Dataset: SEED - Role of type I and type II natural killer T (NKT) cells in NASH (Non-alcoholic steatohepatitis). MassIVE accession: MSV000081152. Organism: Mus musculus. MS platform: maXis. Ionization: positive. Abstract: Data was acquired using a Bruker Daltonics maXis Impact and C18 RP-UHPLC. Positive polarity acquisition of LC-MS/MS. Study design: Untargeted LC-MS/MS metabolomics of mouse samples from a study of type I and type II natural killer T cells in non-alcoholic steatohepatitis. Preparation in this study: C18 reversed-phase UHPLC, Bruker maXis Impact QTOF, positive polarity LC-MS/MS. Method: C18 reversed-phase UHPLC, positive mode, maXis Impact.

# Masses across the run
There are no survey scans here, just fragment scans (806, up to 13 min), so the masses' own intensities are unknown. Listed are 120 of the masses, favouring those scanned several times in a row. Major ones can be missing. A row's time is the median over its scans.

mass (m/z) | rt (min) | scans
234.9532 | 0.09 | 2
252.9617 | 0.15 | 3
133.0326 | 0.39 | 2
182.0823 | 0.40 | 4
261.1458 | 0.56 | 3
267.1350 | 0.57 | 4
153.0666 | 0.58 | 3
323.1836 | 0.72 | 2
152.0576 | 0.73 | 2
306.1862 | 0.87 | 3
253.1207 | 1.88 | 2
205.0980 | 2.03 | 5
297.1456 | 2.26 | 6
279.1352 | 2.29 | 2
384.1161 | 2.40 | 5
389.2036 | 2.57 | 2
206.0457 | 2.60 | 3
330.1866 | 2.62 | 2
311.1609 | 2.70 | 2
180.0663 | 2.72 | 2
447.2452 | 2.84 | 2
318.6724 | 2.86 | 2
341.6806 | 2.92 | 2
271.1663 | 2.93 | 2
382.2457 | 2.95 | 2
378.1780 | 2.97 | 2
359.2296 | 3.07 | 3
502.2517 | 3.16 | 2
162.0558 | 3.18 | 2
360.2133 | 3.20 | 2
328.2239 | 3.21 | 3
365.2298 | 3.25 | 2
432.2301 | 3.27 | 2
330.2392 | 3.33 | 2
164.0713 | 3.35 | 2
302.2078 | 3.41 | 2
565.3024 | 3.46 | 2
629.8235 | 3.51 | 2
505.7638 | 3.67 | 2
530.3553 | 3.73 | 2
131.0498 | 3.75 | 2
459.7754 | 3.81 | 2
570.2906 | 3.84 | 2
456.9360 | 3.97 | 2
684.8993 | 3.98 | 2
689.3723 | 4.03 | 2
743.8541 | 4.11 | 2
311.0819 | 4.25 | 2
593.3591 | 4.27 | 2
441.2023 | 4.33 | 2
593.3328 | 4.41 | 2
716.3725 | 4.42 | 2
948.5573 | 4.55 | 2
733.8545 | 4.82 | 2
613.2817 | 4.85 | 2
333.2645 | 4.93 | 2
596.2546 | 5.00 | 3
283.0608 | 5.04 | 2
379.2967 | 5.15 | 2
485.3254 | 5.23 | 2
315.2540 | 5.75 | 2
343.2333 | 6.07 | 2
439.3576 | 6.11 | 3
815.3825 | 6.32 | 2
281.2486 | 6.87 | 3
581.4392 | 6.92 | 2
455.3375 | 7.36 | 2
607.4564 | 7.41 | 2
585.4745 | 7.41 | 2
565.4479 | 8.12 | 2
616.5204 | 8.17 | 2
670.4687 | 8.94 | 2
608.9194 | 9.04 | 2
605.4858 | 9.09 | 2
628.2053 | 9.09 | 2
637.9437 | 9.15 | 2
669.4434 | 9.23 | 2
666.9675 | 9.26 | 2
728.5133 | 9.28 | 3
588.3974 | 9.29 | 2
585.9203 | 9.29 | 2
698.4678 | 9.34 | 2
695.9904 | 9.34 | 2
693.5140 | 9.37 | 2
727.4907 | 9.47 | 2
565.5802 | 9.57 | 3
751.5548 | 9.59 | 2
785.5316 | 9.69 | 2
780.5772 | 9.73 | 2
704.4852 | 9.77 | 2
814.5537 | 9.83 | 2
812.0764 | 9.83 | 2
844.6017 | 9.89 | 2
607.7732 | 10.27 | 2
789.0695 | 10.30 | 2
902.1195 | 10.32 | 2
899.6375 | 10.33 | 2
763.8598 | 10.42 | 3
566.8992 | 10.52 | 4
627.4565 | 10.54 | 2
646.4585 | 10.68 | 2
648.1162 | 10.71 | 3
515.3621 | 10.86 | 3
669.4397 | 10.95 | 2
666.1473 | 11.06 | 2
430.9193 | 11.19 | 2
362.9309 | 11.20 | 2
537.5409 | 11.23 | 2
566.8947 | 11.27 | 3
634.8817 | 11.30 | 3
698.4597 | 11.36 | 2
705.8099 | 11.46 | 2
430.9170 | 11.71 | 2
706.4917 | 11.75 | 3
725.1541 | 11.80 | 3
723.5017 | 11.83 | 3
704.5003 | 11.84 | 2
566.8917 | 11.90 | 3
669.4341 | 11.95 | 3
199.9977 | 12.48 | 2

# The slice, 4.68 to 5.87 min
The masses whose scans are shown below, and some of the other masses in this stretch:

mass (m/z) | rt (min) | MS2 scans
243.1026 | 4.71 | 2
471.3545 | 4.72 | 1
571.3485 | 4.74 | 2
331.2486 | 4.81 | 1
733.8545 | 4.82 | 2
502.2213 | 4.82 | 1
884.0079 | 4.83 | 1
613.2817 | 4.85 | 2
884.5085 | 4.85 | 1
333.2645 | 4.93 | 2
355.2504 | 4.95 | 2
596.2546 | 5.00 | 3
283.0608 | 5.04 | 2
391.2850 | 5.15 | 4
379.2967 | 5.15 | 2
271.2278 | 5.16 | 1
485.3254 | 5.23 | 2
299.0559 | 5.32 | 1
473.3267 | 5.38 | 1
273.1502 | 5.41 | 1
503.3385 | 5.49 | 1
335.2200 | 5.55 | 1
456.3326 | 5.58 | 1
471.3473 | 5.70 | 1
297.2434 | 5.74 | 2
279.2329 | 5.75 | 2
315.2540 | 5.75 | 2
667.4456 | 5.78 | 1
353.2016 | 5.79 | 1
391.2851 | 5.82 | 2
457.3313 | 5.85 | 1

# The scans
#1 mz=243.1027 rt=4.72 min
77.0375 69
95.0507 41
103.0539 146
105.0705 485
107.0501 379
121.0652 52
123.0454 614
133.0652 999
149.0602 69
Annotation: Assigned product ions: 149.0602 C9H9O2+, 133.0652 C9H9O+, 123.0454 C7H7O2+, 107.0501 C7H7O+, 105.0705 C8H9+, 103.0539 C8H7+. Putatively Equol (C15H14O3, [M+H]+): Oc1ccc(C2COc3cc(O)ccc3C2)cc1

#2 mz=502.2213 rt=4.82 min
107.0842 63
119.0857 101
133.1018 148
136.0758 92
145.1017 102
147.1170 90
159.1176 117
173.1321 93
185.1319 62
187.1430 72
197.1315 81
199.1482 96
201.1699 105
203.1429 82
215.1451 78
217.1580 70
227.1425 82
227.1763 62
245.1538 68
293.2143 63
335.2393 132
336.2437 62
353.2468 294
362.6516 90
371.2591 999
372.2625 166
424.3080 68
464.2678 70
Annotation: Low-mass fragments fit 159.1176 C12H15+, 147.1170 C11H15+, 145.1017 C11H13+, 133.1018 C10H13+, 119.0857 C9H11+.

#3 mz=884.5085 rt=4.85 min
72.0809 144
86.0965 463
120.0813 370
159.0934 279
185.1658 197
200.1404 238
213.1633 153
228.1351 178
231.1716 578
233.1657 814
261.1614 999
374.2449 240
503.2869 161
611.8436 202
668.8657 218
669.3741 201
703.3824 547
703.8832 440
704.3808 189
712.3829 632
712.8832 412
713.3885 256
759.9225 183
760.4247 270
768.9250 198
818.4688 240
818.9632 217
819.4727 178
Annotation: Low-mass fragments fit 120.0813 C8H10N+, 86.0965 C5H12N+, 72.0809 C4H10N+.

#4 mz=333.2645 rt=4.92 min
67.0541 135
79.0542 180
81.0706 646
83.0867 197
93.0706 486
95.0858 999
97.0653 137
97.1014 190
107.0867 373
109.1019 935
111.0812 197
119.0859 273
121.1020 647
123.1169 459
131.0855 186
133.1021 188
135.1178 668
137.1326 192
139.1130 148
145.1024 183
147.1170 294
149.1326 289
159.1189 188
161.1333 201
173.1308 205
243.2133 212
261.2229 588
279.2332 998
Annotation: Assigned ions: 279.2332 C18H31O2+, 109.1019 C8H13+, 95.0858 C7H11+. Likely formula C18H36O5 ([M+H]+, ion C18H37O5+).

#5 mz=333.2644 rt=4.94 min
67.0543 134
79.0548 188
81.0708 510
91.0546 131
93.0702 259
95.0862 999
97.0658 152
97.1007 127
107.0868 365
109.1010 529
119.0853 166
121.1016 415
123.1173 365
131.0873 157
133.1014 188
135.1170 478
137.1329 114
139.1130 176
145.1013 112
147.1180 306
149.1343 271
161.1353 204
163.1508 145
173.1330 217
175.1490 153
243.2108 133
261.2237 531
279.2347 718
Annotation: Peaks explained: 279.2347 C18H31O2+, 261.2237 C18H29O+, 109.1010 C8H13+, 95.0862 C7H11+. Level 3: related to the [M+H]+ ion of 8-hydroxy-8-(3-octyloxiran-2-yl)octanoic acid, CCCCCCCCC1OC1C(O)CCCCCCC(=O)O, with +H2O (+18.0106 Da). That gives C18H37O5+. Treat the relationship as a lead only.

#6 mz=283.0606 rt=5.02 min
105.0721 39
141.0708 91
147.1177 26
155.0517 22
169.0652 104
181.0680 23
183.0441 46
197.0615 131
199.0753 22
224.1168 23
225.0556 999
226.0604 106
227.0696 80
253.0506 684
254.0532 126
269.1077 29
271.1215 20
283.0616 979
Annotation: Peaks explained: 253.0506 C15H9O4+, 225.0556 C14H9O3+, 197.0615 C13H9O2+, 183.0441 C12H7O2+, 169.0652 C12H9O+. Likely formula C16H10O5 ([M+H]+, ion C16H11O5+).
Candidates for C16H10O5 [M+H]+, with the chance of each:
- Pseudobaptigenin, O=c1c(-c2ccc3c(c2)OCO3)coc2cc(O)ccc12, p=21%
- Dehydromaackiain, Oc1ccc2c(c1)OCc1c-2oc2cc3c(cc12)OCO3, p=6%
- other, p=73%

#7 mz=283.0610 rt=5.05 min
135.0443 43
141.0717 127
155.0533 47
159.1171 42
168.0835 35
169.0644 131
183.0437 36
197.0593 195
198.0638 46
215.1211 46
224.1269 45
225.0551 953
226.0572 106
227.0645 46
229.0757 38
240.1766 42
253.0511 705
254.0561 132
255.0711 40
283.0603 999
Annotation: Assigned ions: 253.0511 C15H9O4+, 225.0551 C14H9O3+, 197.0593 C13H9O2+. [M+H]+, C16H10O5, O=c1c(-c2ccc3c(c2)OCO3)coc2cc(O)ccc12, Pseudobaptigenin [level 2] No standard was run, so an isomer is possible.

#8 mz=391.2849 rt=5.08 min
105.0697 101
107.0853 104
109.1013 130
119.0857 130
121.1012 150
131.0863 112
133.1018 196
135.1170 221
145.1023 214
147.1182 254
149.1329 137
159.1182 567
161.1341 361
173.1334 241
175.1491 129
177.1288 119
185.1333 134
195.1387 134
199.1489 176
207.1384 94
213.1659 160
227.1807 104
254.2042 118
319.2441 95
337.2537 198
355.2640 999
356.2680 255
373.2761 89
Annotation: Likely formula C24H40O5 ([M+H-H2O]+, ion C24H39O4+).
Candidates, with the chance of each:
- 3alpha,12alpha-Dihydroxy-5beta-chol-8-en-24-oic Acid, CC(CCC(=O)O)C1CCC2C3=C(CC(O)C21C)C1(C)CCC(O)CC1CC3 as [M+H]+, p=16%
- cholic acid, CC(CCC(=O)O)C1CCC2C3C(O)CC4CC(O)CCC4(C)C3CC(O)C12C as [M+H-H2O]+, p=10%
- avicholic acid, CC(CCC(=O)O)C1C(O)CC2C3C(O)CC4CC(O)CCC4(C)C3CCC21C as [M+H-H2O]+, p=3%
- other, p=71%

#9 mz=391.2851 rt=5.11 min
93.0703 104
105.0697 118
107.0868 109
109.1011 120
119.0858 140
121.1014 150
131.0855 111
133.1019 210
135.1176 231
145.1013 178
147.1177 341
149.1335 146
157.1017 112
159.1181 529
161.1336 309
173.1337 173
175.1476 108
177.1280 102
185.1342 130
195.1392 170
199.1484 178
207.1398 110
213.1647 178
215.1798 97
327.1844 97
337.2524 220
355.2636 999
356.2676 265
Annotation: Fragments: 355.2636 C24H35O2+, 159.1181 C12H15+, 147.1177 C11H15+. Likely formula C24H38O4 ([M+H]+, ion C24H39O4+).
Candidates, with the chance of each:
- CC(CCC(=O)O)C1CCC2C3CC(=O)C4CC(O)CCC4(C)C3CCC12C as [M+H]+, p=16%
- 3beta,7beta-Dihydroxychol-5-en-24-oic Acid, CC(CCC(=O)O)C1CCC2C3C(O)C=C4CC(O)CCC4(C)C3CCC12C as [M+H]+, p=6%
- Muricholic acid, CC(CCC(=O)O)C1CCC2C3C(O)C(O)C4CC(O)CCC4(C)C3CCC12C as [M+H-H2O]+, p=4%
- 12alpha-hydroxy-3-oxo-5beta-cholan-24-oate, CC(CCC(=O)O)C1CCC2C3CCC4CC(=O)CCC4(C)C3CC(O)C12C as [M+H]+, p=4%
- other, p=70%

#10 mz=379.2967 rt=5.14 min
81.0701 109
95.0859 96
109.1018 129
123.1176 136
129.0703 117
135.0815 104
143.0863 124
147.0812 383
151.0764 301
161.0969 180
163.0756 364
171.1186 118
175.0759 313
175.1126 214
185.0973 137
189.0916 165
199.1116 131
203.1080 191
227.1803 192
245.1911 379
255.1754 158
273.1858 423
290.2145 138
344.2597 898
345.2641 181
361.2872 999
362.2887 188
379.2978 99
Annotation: Fragments: 361.2872 C22H37N2O2+, 344.2597 C22H34NO2+, 245.1911 C17H25O+, 147.0812 C10H11O+. Likely formula C22H38N2O3 ([M+H]+, ion C22H39N2O3+).

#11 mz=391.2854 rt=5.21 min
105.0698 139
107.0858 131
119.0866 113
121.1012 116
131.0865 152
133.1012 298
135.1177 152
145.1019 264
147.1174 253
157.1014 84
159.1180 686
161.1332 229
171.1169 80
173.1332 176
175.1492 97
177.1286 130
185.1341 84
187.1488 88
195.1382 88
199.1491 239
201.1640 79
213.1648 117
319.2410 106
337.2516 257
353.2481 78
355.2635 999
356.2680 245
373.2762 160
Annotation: Assigned product ions: 355.2635 C24H35O2+, 159.1180 C12H15+. Likely formula C24H38O4 ([M+H]+, ion C24H39O4+). Likely class: Steroids and steroid derivatives.
Candidates, with the chance of each:
- CC(CCC(=O)O)C1CCC2C3CC(=O)C4CC(O)CCC4(C)C3CCC12C as [M+H]+, p=16%
- 3beta,7beta-Dihydroxychol-5-en-24-oic Acid, CC(CCC(=O)O)C1CCC2C3C(O)C=C4CC(O)CCC4(C)C3CCC12C as [M+H]+, p=6%
- Muricholic acid, CC(CCC(=O)O)C1CCC2C3C(O)C(O)C4CC(O)CCC4(C)C3CCC12C as [M+H-H2O]+, p=4%
- 12alpha-hydroxy-3-oxo-5beta-cholan-24-oate, CC(CCC(=O)O)C1CCC2C3CCC4CC(=O)CCC4(C)C3CC(O)C12C as [M+H]+, p=4%
- other, p=70%

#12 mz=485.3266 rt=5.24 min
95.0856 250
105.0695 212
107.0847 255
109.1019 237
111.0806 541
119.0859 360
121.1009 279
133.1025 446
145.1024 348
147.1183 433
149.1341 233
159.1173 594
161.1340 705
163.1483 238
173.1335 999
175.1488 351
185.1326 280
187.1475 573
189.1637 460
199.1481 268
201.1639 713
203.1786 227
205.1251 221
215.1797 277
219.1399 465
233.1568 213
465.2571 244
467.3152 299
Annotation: Fragments: 219.1399 C14H19O2+, 201.1639 C15H21+, 173.1335 C13H17+, 161.1340 C12H17+, 159.1173 C12H15+, 111.0806 C7H11O+. Likely formula C30H44O5 ([M+H]+, ion C30H45O5+).

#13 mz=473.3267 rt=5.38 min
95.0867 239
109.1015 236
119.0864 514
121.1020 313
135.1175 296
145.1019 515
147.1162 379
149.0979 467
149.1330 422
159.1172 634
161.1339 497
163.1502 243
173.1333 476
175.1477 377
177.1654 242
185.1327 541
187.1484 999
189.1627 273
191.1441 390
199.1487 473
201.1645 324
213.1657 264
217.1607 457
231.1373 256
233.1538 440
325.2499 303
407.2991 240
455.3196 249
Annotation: Peaks explained: 187.1484 C14H19+, 159.1172 C12H15+. Likely formula C29H44O5 ([M+H]+, ion C29H45O5+).

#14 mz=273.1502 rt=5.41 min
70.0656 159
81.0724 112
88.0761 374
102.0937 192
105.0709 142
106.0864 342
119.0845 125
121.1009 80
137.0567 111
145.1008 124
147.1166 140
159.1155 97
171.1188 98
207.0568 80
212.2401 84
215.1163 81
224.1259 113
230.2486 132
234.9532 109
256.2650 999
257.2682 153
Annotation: Low-mass fragments fit 105.0709 C8H9+, 70.0656 C4H8N+.

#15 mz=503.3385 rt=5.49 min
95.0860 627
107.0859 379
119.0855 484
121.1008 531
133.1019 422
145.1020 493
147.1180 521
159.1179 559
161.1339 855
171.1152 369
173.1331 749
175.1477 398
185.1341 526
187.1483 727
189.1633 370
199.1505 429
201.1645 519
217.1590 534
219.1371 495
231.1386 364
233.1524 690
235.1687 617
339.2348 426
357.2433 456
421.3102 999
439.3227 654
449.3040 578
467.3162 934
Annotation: Assigned ions: 467.3162 C30H43O4+, 421.3102 C29H41O2+, 161.1339 C12H17+. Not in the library, but it fragments like a known compound (CC1CCC2(C(=O)O)CCC3(C)C(=CCC4C5(C)C(O)C(O)C(O)C(C)(C)C5CCC43C)C2C1(C)O) offset by -2.0157 = -H2. So [M+H]+ of C30H46O6. The formula is firmer than the structure.

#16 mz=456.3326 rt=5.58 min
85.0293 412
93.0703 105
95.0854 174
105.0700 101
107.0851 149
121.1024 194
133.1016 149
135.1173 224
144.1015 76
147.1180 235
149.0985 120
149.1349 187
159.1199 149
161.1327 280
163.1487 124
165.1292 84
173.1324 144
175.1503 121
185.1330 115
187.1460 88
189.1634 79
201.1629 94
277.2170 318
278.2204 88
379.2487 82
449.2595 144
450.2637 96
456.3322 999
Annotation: Fragment formulas: 277.2170 C18H29O2+, 161.1327 C12H17+, 147.1180 C11H15+, 85.0293 C4H5O2+. Level 3: CAR 18:2;O2 | C25H45NO6 | [M+H]+. Only the carbons, unsaturation and extra oxygens of the chain are known.

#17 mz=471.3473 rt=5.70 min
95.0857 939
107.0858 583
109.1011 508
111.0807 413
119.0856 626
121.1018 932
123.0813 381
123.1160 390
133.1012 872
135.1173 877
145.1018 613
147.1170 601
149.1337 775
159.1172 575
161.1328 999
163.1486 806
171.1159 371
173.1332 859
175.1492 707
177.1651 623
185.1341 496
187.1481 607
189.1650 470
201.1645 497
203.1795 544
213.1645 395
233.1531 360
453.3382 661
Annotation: Peaks explained: 173.1332 C13H17+, 161.1328 C12H17+, 135.1173 C10H15+, 133.1012 C10H13+, 121.1018 C9H13+, 95.0857 C7H11+. Likely formula C30H46O4 ([M+H]+, ion C30H47O4+).

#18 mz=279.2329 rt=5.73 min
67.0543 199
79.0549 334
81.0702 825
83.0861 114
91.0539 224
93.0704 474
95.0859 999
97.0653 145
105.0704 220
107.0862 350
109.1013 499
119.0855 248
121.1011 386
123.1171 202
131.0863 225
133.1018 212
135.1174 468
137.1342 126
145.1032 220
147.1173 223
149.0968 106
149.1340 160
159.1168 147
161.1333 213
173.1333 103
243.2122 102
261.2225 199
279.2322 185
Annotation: Fragment formulas: 109.1013 C8H13+, 95.0859 C7H11+, 81.0702 C6H9+. The ion is C18H31O2+.

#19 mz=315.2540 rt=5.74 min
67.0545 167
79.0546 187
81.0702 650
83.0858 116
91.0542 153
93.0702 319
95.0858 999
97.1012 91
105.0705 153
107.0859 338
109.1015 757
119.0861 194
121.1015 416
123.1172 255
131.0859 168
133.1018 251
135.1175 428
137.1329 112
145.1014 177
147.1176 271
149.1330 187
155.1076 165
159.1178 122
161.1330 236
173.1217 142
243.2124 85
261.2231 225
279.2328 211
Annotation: Fragment formulas: 135.1175 C10H15+, 109.1015 C8H13+, 95.0858 C7H11+, 81.0702 C6H9+. Likely formula C18H34O4 ([M+H]+, ion C18H35O4+).

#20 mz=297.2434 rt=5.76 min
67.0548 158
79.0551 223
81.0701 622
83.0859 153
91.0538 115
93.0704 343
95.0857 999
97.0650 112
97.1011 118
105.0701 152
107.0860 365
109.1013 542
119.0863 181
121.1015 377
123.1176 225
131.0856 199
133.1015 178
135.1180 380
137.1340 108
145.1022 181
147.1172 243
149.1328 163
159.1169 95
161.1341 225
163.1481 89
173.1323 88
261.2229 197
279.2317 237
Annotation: Elutes with scan 19, and together they fit one molecule, C18H34O4, as [M+H]+ there and [M+H-H2O]+ here. That would make the ion C18H33O3+.

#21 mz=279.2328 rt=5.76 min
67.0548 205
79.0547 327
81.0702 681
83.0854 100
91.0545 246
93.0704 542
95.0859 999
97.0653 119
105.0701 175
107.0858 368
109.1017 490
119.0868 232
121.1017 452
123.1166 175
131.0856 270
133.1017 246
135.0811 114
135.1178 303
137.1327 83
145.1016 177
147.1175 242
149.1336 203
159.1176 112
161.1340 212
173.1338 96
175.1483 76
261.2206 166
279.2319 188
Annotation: Appears at about the same time as scan 19, and together they fit one molecule, C18H34O4, as [M+H]+ there and [M+H-2H2O]+ here. The ion is then C18H31O2+.

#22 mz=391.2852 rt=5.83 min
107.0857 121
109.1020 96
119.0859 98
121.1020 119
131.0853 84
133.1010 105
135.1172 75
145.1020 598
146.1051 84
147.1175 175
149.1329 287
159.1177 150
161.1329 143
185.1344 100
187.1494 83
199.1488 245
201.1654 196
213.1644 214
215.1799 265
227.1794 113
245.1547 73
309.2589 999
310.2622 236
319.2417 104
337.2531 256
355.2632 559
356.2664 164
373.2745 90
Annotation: Neutral formula C24H38O4 ([M+H]+); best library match 12-Ketolithocholic acid, SMILES CC(CCC(=O)O)C1CCC2C3CCC4CC(O)CCC4(C)C3CC(=O)C12C.

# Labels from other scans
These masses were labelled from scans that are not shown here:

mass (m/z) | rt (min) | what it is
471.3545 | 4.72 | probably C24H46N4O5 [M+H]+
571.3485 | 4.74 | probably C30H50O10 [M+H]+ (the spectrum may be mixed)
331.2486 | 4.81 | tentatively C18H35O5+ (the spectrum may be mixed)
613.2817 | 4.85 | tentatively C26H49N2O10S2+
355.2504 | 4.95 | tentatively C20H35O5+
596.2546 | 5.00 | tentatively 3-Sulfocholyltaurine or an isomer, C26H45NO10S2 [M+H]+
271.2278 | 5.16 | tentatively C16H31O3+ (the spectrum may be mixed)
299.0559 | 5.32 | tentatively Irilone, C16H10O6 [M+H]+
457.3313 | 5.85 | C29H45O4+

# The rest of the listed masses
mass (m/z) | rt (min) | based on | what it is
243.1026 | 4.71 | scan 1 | putatively Equol, C15H14O3 [M+H]+
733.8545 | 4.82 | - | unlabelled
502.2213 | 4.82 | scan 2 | unlabelled
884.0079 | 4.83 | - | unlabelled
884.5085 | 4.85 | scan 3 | unlabelled
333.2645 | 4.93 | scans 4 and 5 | probably C18H36O5 [M+H]+
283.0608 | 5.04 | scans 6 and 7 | putatively Pseudobaptigenin, C16H10O5 [M+H]+
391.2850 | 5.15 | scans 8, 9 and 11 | probably C24H40O5 [M+H-H2O]+
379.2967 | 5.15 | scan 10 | probably C22H38N2O3 [M+H]+
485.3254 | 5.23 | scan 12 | probably C30H44O5 [M+H]+
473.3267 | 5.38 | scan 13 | probably C29H44O5 [M+H]+
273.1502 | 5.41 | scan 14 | unlabelled
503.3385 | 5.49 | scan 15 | probably C30H46O6 [M+H]+
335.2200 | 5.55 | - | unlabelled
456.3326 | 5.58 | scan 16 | CAR 18:2;O2, C25H45NO6 [M+H]+
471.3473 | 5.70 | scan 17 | probably C30H46O4 [M+H]+
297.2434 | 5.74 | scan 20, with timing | probably [M+H-H2O]+ of the molecule that gives 315.2540 (C18H34O4)
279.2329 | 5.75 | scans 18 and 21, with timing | probably [M+H-2H2O]+ of the molecule that gives 315.2540 (C18H34O4)
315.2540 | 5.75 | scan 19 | probably C18H34O4 [M+H]+
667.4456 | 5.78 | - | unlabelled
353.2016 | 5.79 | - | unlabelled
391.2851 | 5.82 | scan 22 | putatively 12-Ketolithocholic acid, C24H38O4 [M+H]+

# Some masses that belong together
- At 5.75 min, 3 masses probably come from one molecule, C18H34O4: 315.2540 [M+H]+, 297.2434 [M+H-H2O]+ and 279.2329 [M+H-2H2O]+.